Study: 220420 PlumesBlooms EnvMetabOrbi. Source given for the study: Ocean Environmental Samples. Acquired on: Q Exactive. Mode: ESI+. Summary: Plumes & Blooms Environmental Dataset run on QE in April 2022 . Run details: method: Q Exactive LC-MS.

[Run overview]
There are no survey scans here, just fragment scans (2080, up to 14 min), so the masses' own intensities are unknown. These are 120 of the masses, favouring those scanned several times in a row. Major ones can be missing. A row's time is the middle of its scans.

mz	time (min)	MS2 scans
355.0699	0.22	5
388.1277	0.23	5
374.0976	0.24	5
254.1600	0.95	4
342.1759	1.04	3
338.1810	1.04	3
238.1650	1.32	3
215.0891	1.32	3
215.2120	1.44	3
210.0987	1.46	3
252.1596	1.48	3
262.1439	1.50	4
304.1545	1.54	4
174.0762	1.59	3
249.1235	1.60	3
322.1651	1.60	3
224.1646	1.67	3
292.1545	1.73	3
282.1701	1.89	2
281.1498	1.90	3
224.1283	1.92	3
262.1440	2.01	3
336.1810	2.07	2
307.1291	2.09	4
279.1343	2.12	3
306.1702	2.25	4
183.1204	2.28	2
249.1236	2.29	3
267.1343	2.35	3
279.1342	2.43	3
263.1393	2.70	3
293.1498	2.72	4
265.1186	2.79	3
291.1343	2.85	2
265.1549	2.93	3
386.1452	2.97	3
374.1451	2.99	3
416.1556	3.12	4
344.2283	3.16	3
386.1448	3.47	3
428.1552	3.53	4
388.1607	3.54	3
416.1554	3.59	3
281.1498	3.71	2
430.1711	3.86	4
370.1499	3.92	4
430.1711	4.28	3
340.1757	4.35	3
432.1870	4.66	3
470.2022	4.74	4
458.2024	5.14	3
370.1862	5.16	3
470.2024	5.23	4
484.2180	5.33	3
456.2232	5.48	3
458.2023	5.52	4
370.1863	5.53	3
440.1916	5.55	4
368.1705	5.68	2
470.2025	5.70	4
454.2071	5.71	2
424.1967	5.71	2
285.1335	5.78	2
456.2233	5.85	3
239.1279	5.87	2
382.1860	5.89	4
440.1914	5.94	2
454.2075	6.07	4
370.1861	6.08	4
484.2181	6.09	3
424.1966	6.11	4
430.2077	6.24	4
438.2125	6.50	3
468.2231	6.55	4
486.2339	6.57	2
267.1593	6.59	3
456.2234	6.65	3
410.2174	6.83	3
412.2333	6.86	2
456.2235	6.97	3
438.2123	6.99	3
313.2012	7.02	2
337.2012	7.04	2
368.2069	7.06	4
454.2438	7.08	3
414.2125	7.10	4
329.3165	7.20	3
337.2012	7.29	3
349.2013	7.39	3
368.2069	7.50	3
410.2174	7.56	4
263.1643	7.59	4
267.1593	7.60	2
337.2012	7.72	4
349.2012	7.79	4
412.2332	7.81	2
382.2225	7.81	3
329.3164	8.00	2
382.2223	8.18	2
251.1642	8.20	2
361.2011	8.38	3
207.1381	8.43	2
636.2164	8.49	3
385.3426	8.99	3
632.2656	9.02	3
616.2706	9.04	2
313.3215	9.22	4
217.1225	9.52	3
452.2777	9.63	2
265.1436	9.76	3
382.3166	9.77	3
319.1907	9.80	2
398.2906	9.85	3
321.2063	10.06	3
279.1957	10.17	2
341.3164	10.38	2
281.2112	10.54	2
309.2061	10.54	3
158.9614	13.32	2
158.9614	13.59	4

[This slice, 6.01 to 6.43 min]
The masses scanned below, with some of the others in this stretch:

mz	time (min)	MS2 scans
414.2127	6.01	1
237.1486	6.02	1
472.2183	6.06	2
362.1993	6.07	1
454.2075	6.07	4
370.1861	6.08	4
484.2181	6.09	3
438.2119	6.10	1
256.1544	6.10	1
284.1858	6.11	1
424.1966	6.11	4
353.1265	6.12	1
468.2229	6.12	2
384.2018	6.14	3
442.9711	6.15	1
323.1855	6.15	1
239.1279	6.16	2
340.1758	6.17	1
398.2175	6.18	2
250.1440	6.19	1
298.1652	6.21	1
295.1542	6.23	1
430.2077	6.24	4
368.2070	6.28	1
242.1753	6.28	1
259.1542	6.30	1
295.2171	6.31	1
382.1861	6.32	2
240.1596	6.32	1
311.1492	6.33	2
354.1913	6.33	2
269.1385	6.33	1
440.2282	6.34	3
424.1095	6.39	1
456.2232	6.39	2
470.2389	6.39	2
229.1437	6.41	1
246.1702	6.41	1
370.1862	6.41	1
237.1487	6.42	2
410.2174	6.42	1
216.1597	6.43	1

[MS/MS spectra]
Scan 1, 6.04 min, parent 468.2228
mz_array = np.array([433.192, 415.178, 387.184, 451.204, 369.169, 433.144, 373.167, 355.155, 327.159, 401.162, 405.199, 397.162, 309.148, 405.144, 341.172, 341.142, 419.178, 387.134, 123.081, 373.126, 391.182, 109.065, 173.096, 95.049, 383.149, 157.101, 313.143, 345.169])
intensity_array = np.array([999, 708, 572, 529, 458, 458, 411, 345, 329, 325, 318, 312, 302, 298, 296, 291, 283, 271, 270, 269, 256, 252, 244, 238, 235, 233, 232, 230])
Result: The ion is C23H34NO9+.

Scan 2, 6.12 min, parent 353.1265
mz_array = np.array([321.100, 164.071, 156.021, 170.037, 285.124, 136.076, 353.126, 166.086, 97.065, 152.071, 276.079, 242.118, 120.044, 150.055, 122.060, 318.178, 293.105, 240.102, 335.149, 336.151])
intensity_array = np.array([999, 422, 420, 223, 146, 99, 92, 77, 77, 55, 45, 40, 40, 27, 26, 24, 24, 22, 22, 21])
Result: Reads as calcium adduct ion (CaC14H23N3O5+). Estimated probability 0.52.

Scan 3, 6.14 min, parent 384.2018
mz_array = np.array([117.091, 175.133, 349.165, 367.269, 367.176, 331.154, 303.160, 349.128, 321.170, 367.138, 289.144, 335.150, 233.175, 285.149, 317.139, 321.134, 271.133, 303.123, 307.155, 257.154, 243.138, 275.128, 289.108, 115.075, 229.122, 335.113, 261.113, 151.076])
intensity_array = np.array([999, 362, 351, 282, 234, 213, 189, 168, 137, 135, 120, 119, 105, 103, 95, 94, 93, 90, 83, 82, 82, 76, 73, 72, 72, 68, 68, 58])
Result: C19H30NO7+; most likely C19H26O7 as [M+NH4]+. No structure assigned. Estimated probability 0.99.
Annotated peaks:
- 115.075 C6H11O2+
- 117.091 C6H13O2+
- 151.076 C9H11O2+
- 175.133 C9H19O3+
- 233.175 C12H25O4+
- 243.138 C16H19O2+
- 257.154 C17H21O2+
- 271.133 C17H19O3+
- 275.128 C16H19O4+
- 285.149 C18H21O3+
- 289.108 C16H17O5+
- 289.144 C17H21O4+
- 303.123 C17H19O5+
- 303.160 C18H23O4+
- 307.155 C17H23O5+ (loss of C2H7NO2)
- 317.139 C18H21O5+
- 321.134 C17H21O6+
- 321.170 C18H25O5+ (loss of CH5NO2)
- 331.154 C19H23O5+ (loss of 2 H2O + NH3)
- 335.150 C18H23O6+
- 349.165 C19H25O6+ (loss of H2O + NH3)
- 367.176 C19H27O7+ (loss of NH3)

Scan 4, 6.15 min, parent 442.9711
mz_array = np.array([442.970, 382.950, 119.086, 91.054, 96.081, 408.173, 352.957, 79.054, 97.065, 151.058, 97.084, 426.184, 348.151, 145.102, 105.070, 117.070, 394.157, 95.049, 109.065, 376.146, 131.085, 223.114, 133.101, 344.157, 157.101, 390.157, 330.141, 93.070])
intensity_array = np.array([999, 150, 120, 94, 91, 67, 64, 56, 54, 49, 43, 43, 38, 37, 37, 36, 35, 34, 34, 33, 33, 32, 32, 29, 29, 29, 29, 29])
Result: Mass differences fit C2H4O2 to 382.950. Small ions: 157.101 C12H13+, 133.101 C10H13+, 131.085 C10H11+, 119.086 C9H11+, 117.070 C9H9+, 109.065 C7H9O+, 105.070 C8H9+, 97.065 C6H9O+, 96.081 C6H10N+, 95.049 C6H7O+, 93.070 C7H9+, 91.054 C7H7+, 79.054 C6H7+. Commonly read as 91.054 (benzyl or tropylium), though other structures fit. No formula scored well. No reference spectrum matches.

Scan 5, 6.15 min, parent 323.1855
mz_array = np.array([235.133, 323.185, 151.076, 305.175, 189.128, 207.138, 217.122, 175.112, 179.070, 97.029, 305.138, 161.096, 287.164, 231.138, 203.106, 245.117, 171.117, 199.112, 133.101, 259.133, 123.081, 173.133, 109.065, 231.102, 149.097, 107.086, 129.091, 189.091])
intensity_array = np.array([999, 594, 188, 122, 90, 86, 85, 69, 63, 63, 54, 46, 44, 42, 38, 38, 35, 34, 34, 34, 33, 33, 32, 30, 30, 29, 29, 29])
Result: The ion is C18H27O5+. Estimated probability 1.00.
Annotated peaks:
- 97.029 C5H5O2+
- 151.076 C9H11O2+
- 161.096 C11H13O+
- 175.112 C12H15O+
- 179.070 C10H11O3+
- 189.128 C13H17O+
- 207.138 C13H19O2+
- 217.122 C14H17O2+
- 231.138 C15H19O2+ (loss of C3H8O3)
- 235.133 C14H19O3+ (loss of C4H8O2)
- 287.164 C18H23O3+ (loss of 2 H2O)
- 305.175 C18H25O4+ (loss of H2O)
- 323.185 C18H27O5+ precursor

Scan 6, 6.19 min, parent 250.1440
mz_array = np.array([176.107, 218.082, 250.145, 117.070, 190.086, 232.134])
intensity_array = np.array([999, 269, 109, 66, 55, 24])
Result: The ion is C14H20NO3+. Estimated probability 0.99.
Annotated peaks:
- 117.070 C9H9+
- 176.107 C11H14NO+ (loss of C3H6O2)
- 190.086 C11H12NO2+ (loss of C3H8O)
- 250.145 C14H20NO3+ precursor

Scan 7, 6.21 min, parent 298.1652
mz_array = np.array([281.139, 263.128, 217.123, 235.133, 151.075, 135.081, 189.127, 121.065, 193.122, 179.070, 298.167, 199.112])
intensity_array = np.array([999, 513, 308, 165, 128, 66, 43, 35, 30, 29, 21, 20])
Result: C15H24NO5+; most likely C15H20O5 as [M+NH4]+. No structure assigned. Estimated probability 1.00.
Annotated peaks:
- 135.081 C9H11O+
- 151.075 C9H11O2+
- 189.127 C13H17O+
- 217.123 C14H17O2+
- 235.133 C14H19O3+ (loss of CH5NO2)
- 263.128 C15H19O4+ (loss of H2O + NH3)
- 281.139 C15H21O5+ (loss of NH3)
- 298.167 C15H24NO5+ precursor

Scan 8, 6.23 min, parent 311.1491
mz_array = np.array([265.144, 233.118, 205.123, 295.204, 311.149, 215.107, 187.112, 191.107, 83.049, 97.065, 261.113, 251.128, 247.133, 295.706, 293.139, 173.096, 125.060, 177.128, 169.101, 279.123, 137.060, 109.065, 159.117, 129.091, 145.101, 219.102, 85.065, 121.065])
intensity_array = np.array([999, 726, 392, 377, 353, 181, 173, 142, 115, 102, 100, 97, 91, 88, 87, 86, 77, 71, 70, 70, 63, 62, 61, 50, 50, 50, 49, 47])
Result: C16H23O6+; most likely C16H22O6 as [M+H]+. No structure assigned. Estimated probability 0.96.
Annotated peaks:
- 83.049 C5H7O+
- 85.065 C5H9O+
- 97.065 C6H9O+
- 109.065 C7H9O+
- 121.065 C8H9O+
- 125.060 C7H9O2+
- 129.091 C7H13O2+
- 137.060 C8H9O2+
- 145.101 C11H13+
- 159.117 C12H15+
- 169.101 C13H13+
- 173.096 C12H13O+
- 177.128 C12H17O+
- 187.112 C13H15O+
- 191.107 C12H15O2+
- 205.123 C13H17O2+
- 215.107 C14H15O2+
- 219.102 C13H15O3+ (loss of C3H8O3)
- 233.118 C14H17O3+ (loss of C2H6O3)
- 247.133 C15H19O3+ (loss of CH2O2 + H2O)
- 251.128 C14H19O4+ (loss of C2H4O2)
- 261.113 C15H17O4+
- 265.144 C15H21O4+ (loss of CH2O2)
- 279.123 C15H19O5+ (loss of CH4O)
- 293.139 C16H21O5+ (loss of H2O)
- 311.149 C16H23O6+ precursor

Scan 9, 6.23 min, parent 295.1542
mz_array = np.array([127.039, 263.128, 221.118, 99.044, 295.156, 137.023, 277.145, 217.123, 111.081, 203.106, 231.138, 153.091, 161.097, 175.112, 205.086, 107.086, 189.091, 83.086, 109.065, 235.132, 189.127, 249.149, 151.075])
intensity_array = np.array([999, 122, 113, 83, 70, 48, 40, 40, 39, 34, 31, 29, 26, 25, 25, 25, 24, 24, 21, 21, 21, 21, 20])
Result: C16H23O5+; most likely C16H22O5 as [M+H]+. No structure assigned. Estimated probability 0.94.
Annotated peaks:
- 99.044 C5H7O2+
- 127.039 C6H7O3+
- 137.023 C7H5O3+
- 221.118 C13H17O3+ (loss of C3H6O2)
- 263.128 C15H19O4+ (loss of CH4O)
- 295.156 C16H23O5+ precursor

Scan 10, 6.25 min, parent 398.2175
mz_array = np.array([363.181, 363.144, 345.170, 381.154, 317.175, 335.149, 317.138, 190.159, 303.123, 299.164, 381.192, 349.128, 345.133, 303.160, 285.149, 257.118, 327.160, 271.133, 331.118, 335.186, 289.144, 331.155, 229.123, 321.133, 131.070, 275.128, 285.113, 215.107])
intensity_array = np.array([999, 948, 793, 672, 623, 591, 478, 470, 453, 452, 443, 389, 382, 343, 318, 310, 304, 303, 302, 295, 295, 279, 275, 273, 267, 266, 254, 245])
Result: The ion is C20H32NO7+. Estimated probability 1.00.
Annotated peaks:
- 131.070 C6H11O3+
- 190.159 C13H20N+
- 215.107 C14H15O2+
- 271.133 C17H19O3+
- 285.113 C17H17O4+
- 285.149 C18H21O3+
- 289.144 C17H21O4+
- 299.164 C19H23O3+
- 303.123 C17H19O5+
- 303.160 C18H23O4+
- 317.138 C18H21O5+
- 317.175 C19H25O4+
- 321.133 C17H21O6+
- 327.160 C20H23O4+
- 331.155 C19H23O5+
- 335.149 C18H23O6+
- 335.186 C19H27O5+ (loss of CH5NO2)
- 345.170 C20H25O5+ (loss of 2 H2O + NH3)
- 363.181 C20H27O6+ (loss of H2O + NH3)
- 381.192 C20H29O7+ (loss of NH3)

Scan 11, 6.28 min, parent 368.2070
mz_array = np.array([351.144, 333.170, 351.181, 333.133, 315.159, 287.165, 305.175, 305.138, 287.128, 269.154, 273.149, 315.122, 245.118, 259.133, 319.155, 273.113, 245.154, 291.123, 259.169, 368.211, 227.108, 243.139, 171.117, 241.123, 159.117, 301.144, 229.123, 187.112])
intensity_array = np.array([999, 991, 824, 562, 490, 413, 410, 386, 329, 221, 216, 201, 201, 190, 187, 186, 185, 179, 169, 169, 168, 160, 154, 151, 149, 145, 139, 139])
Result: C19H30NO6+; most likely C19H26O6 as [M+NH4]+. No structure assigned. Estimated probability 0.97.
Annotated peaks:
- 159.117 C12H15+
- 171.117 C13H15+
- 187.112 C13H15O+
- 241.123 C16H17O2+
- 243.139 C16H19O2+
- 245.154 C16H21O2+
- 259.133 C16H19O3+
- 259.169 C17H23O2+
- 269.154 C18H21O2+
- 273.113 C16H17O4+
- 273.149 C17H21O3+
- 287.128 C17H19O4+
- 287.165 C18H23O3+
- 291.123 C16H19O5+
- 301.144 C18H21O4+
- 305.138 C17H21O5+
- 305.175 C18H25O4+ (loss of CH5NO2)
- 315.159 C19H23O4+ (loss of 2 H2O + NH3)
- 319.155 C18H23O5+
- 333.170 C19H25O5+ (loss of H2O + NH3)
- 351.181 C19H27O6+ (loss of NH3)
- 368.211 C19H30NO6+ precursor

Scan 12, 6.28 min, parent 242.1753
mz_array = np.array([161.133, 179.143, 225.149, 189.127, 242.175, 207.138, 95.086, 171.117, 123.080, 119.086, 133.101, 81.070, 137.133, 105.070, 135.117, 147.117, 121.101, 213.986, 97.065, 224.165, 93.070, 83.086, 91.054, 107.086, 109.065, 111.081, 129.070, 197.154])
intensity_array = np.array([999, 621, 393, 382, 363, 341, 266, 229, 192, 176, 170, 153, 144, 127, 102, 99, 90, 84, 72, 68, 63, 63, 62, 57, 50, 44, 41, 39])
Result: The ion is C13H24NO3+. Estimated probability 0.99.
Annotated peaks:
- 81.070 C6H9+
- 83.086 C6H11+
- 91.054 C7H7+
- 93.070 C7H9+
- 95.086 C7H11+
- 97.065 C6H9O+
- 105.070 C8H9+
- 107.086 C8H11+
- 109.065 C7H9O+
- 111.081 C7H11O+
- 119.086 C9H11+
- 121.101 C9H13+
- 123.080 C8H11O+
- 129.070 C10H9+
- 133.101 C10H13+
- 135.117 C10H15+
- 137.133 C10H17+
- 147.117 C11H15+
- 161.133 C12H17+
- 171.117 C13H15+
- 179.143 C12H19O+ (loss of CH5NO2)
- 189.127 C13H17O+ (loss of 2 H2O + NH3)
- 207.138 C13H19O2+ (loss of H2O + NH3)
- 224.165 C13H22NO2+ (loss of H2O)
- 225.149 C13H21O3+ (loss of NH3)
- 242.175 C13H24NO3+ precursor

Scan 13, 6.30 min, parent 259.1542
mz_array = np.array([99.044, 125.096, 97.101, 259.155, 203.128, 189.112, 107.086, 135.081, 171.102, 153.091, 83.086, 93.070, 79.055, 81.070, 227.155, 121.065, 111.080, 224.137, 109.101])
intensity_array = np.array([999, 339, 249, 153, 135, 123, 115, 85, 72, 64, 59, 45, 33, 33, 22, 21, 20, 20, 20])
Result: C13H23O5+; most likely C13H22O5 as [M+H]+. No structure assigned. Estimated probability 0.70.
Annotated peaks:
- 83.086 C6H11+
- 93.070 C7H9+
- 97.101 C7H13+
- 99.044 C5H7O2+
- 107.086 C8H11+
- 125.096 C8H13O+
- 135.081 C9H11O+
- 153.091 C9H13O2+
- 171.102 C9H15O3+ (loss of C4H8O2)
- 189.112 C9H17O4+ (loss of C4H6O)
- 203.128 C10H19O4+ (loss of C3H4O)
- 259.155 C13H23O5+ precursor
Ranked candidates for C13H22O5 [M+H]+:
- O=C(O)CCCCCCCC(=O)OCC=CCO (in silico), p=0.06
- 10-(oxiran-2-ylmethoxy)-10-oxodecanoic acid, O=C(O)CCCCCCCCC(=O)OCC1CO1, p=0.05
- something else, p=0.89

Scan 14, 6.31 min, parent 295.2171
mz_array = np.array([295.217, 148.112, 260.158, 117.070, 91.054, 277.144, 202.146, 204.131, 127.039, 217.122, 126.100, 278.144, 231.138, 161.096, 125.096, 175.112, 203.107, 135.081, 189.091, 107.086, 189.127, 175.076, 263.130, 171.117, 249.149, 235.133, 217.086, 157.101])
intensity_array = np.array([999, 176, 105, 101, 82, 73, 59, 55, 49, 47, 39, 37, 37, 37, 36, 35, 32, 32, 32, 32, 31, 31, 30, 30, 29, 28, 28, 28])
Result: The ion is C20H27N2+. This scan alone may not settle the call.

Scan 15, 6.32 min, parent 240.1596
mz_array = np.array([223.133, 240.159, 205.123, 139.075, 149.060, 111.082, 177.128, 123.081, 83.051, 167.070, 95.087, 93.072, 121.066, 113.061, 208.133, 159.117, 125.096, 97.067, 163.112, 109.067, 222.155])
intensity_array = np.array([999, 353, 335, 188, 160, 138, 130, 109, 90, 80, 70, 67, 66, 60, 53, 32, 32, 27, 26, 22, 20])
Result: C13H22NO3+; most likely C13H18O3 as [M+NH4]+. No structure assigned. Estimated probability 0.91.
Annotated peaks:
- 123.081 C8H11O+
- 139.075 C8H11O2+
- 167.070 C9H11O3+ (loss of C4H11N)
- 177.128 C12H17O+ (loss of CH5NO2)
- 205.123 C13H17O2+ (loss of H2O + NH3)
- 208.133 C12H18NO2+ (loss of CH4O)
- 223.133 C13H19O3+ (loss of NH3)
- 240.159 C13H22NO3+ precursor

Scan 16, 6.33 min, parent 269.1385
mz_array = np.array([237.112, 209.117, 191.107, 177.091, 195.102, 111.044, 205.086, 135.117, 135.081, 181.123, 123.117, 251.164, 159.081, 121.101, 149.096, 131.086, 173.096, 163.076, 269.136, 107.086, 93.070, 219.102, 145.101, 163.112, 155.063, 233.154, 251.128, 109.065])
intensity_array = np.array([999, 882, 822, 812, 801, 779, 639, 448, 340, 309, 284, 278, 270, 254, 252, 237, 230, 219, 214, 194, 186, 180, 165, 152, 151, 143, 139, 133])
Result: The ion is C14H21O5+. Estimated probability 1.00.
Annotated peaks:
- 93.070 C7H9+
- 107.086 C8H11+
- 109.065 C7H9O+
- 111.044 C6H7O2+
- 121.101 C9H13+
- 123.117 C9H15+
- 131.086 C10H11+
- 135.081 C9H11O+
- 135.117 C10H15+
- 145.101 C11H13+
- 149.096 C10H13O+
- 159.081 C11H11O+
- 163.076 C10H11O2+
- 163.112 C11H15O+
- 173.096 C12H13O+
- 177.091 C11H13O2+ (loss of C3H8O3)
- 181.123 C11H17O2+ (loss of C3H4O3)
- 191.107 C12H15O2+ (loss of C2H6O3)
- 195.102 C11H15O3+ (loss of C3H6O2)
- 205.086 C12H13O3+
- 209.117 C12H17O3+ (loss of C2H4O2)
- 219.102 C13H15O3+
- 237.112 C13H17O4+ (loss of CH4O)
- 251.128 C14H19O4+ (loss of H2O)
- 269.136 C14H21O5+ precursor

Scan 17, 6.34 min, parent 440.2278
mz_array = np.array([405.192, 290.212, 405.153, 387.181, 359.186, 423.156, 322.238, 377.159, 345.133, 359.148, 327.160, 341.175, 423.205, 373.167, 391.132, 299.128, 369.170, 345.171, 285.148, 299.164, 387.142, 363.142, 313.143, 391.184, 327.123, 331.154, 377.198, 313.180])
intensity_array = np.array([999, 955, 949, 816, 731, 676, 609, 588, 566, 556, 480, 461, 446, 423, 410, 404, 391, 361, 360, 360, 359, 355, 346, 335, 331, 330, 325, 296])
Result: The ion is C22H34NO8+. Estimated probability 0.99.
Annotated peaks:
- 290.212 C18H28NO2+
- 299.164 C19H23O3+
- 313.143 C19H21O4+
- 313.180 C20H25O3+
- 322.238 C19H32NO3+
- 327.123 C19H19O5+
- 327.160 C20H23O4+
- 331.154 C19H23O5+
- 341.175 C21H25O4+
- 345.133 C19H21O6+
- 345.171 C20H25O5+
- 359.186 C21H27O5+
- 369.170 C22H25O5+
- 377.159 C20H25O7+
- 387.181 C22H27O6+ (loss of 2 H2O + NH3)
- 405.192 C22H29O7+ (loss of H2O + NH3)

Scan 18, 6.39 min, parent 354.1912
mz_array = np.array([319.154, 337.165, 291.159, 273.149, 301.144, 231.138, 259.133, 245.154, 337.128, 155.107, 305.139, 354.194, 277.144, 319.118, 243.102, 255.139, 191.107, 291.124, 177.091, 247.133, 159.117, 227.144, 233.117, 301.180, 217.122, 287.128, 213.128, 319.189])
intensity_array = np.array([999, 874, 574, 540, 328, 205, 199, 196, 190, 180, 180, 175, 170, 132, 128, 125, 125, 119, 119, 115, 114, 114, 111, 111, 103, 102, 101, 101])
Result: C18H28NO6+; most likely C18H24O6 as [M+NH4]+. No structure assigned. Estimated probability 0.97.
Annotated peaks:
- 155.107 C9H15O2+
- 159.117 C12H15+
- 177.091 C11H13O2+
- 191.107 C12H15O2+
- 213.128 C15H17O+
- 217.122 C14H17O2+
- 227.144 C16H19O+
- 231.138 C15H19O2+
- 233.117 C14H17O3+
- 243.102 C15H15O3+
- 245.154 C16H21O2+
- 247.133 C15H19O3+
- 255.139 C17H19O2+
- 259.133 C16H19O3+
- 273.149 C17H21O3+
- 277.144 C16H21O4+ (loss of C2H7NO2)
- 287.128 C17H19O4+
- 291.124 C16H19O5+
- 291.159 C17H23O4+ (loss of CH5NO2)
- 301.144 C18H21O4+ (loss of 2 H2O + NH3)
- 305.139 C17H21O5+
- 319.154 C18H23O5+ (loss of H2O + NH3)
- 337.165 C18H25O6+ (loss of NH3)
- 354.194 C18H28NO6+ precursor

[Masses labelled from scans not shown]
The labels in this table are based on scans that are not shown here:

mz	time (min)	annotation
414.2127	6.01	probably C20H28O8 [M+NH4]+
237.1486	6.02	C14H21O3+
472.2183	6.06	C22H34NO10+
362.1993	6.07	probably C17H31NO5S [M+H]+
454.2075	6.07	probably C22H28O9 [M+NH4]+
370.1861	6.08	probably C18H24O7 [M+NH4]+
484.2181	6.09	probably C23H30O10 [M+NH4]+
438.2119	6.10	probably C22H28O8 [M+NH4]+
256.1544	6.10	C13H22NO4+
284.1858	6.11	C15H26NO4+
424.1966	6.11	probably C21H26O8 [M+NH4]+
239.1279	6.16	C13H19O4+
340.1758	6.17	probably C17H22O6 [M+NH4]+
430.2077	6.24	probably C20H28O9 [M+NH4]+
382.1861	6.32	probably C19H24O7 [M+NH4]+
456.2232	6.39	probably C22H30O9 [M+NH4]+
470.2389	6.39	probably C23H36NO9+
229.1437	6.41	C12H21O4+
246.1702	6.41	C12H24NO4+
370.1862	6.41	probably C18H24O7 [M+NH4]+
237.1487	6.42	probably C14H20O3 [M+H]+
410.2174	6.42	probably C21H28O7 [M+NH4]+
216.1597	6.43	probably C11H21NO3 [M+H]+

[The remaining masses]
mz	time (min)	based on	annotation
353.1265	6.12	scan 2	probably a calcium adduct ion
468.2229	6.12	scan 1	probably C23H34NO9+
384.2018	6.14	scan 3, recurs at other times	probably C19H26O7 [M+NH4]+ (perhaps background, or a peak's tail)
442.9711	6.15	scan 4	no label
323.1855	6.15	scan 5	C18H27O5+
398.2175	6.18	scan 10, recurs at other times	C20H32NO7+ (perhaps background, or a peak's tail)
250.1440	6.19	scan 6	C14H20NO3+
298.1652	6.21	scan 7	probably C15H20O5 [M+NH4]+
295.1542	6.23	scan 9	probably C16H22O5 [M+H]+
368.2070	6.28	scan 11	probably C19H26O6 [M+NH4]+
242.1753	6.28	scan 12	C13H24NO3+
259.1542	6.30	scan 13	probably C13H22O5 [M+H]+
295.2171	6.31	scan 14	probably C20H27N2+
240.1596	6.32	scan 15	probably C13H18O3 [M+NH4]+
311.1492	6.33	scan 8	probably C16H22O6 [M+H]+
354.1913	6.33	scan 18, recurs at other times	probably C18H24O6 [M+NH4]+ (perhaps background, or a peak's tail)
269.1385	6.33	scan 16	C14H21O5+
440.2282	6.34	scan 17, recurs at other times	C22H34NO8+ (perhaps background, or a peak's tail)
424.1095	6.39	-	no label